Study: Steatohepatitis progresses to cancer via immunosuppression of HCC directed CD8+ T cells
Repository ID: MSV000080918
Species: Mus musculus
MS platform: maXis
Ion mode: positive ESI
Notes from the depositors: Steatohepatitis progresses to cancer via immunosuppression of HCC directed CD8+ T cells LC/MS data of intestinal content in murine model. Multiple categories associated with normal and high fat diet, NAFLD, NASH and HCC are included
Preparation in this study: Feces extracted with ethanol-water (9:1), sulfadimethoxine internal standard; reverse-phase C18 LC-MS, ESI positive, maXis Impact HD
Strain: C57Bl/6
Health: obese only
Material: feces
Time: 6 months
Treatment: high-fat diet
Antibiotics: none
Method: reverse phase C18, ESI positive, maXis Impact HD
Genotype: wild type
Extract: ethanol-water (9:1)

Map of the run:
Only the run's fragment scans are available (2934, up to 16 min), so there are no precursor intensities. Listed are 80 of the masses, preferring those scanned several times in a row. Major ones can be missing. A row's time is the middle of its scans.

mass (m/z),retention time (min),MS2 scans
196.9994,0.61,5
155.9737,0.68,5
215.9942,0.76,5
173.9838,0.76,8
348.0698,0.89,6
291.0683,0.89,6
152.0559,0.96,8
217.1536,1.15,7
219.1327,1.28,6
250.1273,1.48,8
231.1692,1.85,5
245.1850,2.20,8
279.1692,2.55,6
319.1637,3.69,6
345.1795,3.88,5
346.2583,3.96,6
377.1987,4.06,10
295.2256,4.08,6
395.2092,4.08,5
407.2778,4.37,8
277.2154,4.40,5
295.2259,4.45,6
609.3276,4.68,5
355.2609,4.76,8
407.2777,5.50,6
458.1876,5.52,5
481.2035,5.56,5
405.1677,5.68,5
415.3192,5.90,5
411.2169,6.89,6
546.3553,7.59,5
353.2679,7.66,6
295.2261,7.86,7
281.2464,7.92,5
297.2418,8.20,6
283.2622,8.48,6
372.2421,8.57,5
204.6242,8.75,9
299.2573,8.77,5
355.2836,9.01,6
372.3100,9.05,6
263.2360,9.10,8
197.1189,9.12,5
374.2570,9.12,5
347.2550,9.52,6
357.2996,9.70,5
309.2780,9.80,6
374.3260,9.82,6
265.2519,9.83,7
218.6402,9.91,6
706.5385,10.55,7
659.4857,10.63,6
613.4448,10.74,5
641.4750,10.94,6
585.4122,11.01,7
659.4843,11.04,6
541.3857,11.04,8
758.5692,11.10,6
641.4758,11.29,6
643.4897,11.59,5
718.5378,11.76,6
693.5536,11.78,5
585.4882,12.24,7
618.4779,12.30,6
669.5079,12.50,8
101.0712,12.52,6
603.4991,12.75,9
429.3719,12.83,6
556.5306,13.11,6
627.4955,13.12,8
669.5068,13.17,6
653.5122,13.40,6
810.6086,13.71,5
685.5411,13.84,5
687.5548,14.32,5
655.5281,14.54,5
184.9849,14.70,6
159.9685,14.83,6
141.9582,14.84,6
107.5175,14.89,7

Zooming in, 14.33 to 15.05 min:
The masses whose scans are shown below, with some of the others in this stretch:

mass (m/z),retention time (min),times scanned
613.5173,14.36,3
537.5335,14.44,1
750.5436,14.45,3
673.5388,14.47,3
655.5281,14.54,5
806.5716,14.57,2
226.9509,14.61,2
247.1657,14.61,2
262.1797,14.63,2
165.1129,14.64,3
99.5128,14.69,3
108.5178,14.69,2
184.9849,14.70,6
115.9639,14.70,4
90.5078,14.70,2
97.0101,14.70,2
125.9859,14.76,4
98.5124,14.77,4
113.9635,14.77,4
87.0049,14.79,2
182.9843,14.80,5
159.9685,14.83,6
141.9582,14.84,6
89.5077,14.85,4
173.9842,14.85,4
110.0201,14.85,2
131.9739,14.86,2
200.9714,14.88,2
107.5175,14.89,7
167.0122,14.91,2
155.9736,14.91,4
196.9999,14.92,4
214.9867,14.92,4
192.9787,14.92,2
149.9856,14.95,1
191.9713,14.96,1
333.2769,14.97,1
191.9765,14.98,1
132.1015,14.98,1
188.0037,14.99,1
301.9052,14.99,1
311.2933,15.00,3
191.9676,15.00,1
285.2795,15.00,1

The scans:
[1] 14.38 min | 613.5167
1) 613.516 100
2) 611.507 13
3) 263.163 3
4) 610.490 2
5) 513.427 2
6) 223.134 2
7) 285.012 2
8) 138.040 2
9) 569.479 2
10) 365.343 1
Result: Ion formula probably C40H69O4+. A better scan would help confirm this.

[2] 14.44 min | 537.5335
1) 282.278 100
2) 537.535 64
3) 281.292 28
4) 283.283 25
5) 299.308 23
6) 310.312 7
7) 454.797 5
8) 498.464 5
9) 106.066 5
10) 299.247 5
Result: Tentatively N-[2-(hexadecanoylamino)ethyl]hexadecanamide, CCCCCCCCCCCCCCCC(=O)NCCNC(=O)CCCCCCCCCCCCCCC or a related isomer (C34H68N2O2, [M+H]+). A better scan would help confirm this.
Fragment ions:
- 537.535 precursor
- 282.278 C18H36NO+

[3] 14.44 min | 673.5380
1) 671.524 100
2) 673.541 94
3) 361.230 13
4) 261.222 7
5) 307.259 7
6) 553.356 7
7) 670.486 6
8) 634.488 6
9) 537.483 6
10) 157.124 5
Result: Ion formula probably C42H73O6+.

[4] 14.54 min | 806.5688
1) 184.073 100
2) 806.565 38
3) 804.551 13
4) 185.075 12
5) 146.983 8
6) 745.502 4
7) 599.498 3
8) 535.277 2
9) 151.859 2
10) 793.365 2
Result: Likely formula C46H80NO8P ([M+H]+, ion C46H81NO8P+). Class: Glycerophospholipids.
Fragment ions:
- 806.565 precursor
- 184.073 C5H15NO4P+

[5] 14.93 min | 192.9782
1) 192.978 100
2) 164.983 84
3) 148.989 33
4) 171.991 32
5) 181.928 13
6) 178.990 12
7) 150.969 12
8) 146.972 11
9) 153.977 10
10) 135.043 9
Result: Likely inorganic or metal-containing ion.

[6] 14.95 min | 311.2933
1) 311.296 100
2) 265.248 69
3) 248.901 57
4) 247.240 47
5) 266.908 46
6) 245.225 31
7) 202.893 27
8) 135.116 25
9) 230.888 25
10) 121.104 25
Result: Composition C20H39O2+; not identified further. Some main peaks are unassigned, so the spectrum may be mixed.

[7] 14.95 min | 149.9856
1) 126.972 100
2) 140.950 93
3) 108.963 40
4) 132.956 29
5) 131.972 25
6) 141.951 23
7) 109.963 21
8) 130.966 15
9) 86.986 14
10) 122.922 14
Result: Likely inorganic or metal-containing ion.

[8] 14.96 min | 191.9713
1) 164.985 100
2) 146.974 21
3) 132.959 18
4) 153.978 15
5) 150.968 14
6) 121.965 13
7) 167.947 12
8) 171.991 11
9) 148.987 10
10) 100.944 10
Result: Likely inorganic or metal-containing ion.

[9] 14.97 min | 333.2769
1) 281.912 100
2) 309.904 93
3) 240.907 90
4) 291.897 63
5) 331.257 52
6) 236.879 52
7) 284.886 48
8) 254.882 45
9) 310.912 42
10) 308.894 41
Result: Ion formula probably C20H38NaO2+. Another ion of the same compound would help confirm this. Some main peaks are unassigned, so the spectrum may be mixed.

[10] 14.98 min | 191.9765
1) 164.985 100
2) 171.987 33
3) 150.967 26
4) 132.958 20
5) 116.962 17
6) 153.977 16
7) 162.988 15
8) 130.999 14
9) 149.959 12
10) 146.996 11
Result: Likely inorganic or metal-containing ion.

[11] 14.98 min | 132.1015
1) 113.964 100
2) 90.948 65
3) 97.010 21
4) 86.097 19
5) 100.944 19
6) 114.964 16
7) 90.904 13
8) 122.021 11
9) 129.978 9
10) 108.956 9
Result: Likely formula C6H13NO2 ([M+H]+, ion C6H14NO2+). Some main peaks are unassigned, so the spectrum may be mixed.

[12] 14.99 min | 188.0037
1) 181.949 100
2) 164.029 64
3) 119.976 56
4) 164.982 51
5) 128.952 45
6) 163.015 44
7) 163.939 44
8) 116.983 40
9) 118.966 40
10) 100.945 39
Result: Likely inorganic or metal-containing ion.

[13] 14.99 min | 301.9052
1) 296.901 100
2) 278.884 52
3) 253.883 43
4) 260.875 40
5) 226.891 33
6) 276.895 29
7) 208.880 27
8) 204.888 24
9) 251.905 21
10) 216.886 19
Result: Likely inorganic or metal-containing ion.

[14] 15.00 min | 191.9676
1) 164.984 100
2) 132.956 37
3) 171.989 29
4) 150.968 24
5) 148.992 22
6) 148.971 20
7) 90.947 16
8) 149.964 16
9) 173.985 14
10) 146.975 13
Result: Likely inorganic or metal-containing ion.

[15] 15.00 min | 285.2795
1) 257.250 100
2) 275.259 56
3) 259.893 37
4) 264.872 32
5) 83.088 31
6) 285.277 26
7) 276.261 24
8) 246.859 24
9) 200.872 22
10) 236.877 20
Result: Ion formula probably C18H37O2+. A better scan would help confirm this. Some main peaks are unassigned, so the spectrum may be mixed.

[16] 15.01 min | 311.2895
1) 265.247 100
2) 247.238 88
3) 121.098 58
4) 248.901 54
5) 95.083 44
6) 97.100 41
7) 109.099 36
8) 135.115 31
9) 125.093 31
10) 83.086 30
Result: Mass differences fit C2H6O to 265.247. Small ions: 83.086 C6H11+. No formula scored well. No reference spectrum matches.

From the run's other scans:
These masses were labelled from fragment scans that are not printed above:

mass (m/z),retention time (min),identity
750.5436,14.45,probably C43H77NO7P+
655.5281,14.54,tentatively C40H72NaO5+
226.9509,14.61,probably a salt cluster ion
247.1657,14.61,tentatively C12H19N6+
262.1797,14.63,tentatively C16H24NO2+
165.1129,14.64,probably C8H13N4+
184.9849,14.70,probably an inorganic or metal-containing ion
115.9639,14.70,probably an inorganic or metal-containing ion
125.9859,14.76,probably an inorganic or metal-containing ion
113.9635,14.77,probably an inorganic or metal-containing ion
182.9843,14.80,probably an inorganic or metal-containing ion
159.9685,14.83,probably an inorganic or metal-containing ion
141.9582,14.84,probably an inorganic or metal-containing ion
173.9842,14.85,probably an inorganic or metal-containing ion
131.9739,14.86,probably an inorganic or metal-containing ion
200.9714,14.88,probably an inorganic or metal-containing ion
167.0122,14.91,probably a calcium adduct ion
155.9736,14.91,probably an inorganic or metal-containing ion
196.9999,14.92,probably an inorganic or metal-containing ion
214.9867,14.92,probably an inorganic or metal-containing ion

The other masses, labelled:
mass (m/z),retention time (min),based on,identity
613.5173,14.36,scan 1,tentatively C40H69O4+
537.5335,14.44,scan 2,"tentatively N-[2-(hexadecanoylamino)ethyl]hexadecanamide or an isomer, C34H68N2O2 [M+H]+, usually a lab contaminant"
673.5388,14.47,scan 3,tentatively C42H73O6+
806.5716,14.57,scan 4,probably C46H80NO8P [M+H]+
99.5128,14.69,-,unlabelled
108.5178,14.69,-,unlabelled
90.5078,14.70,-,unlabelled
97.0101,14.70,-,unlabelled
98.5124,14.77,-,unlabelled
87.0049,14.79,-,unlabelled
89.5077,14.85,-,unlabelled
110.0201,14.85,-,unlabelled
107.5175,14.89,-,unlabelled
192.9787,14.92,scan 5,probably an inorganic or metal-containing ion
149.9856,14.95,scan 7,probably an inorganic or metal-containing ion
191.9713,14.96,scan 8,probably an inorganic or metal-containing ion
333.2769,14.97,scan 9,tentatively C20H38NaO2+ (the spectrum may be mixed)
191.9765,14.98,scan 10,probably an inorganic or metal-containing ion
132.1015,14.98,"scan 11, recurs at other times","probably C6H13NO2 [M+H]+ (the spectrum may be mixed) (perhaps background, or a peak's tail)"
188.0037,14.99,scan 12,probably an inorganic or metal-containing ion
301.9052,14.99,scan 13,probably an inorganic or metal-containing ion
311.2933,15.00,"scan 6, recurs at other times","probably C20H39O2+ (the spectrum may be mixed) (perhaps background, or a peak's tail)"
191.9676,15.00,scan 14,probably an inorganic or metal-containing ion
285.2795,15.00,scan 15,tentatively C18H37O2+ (the spectrum may be mixed)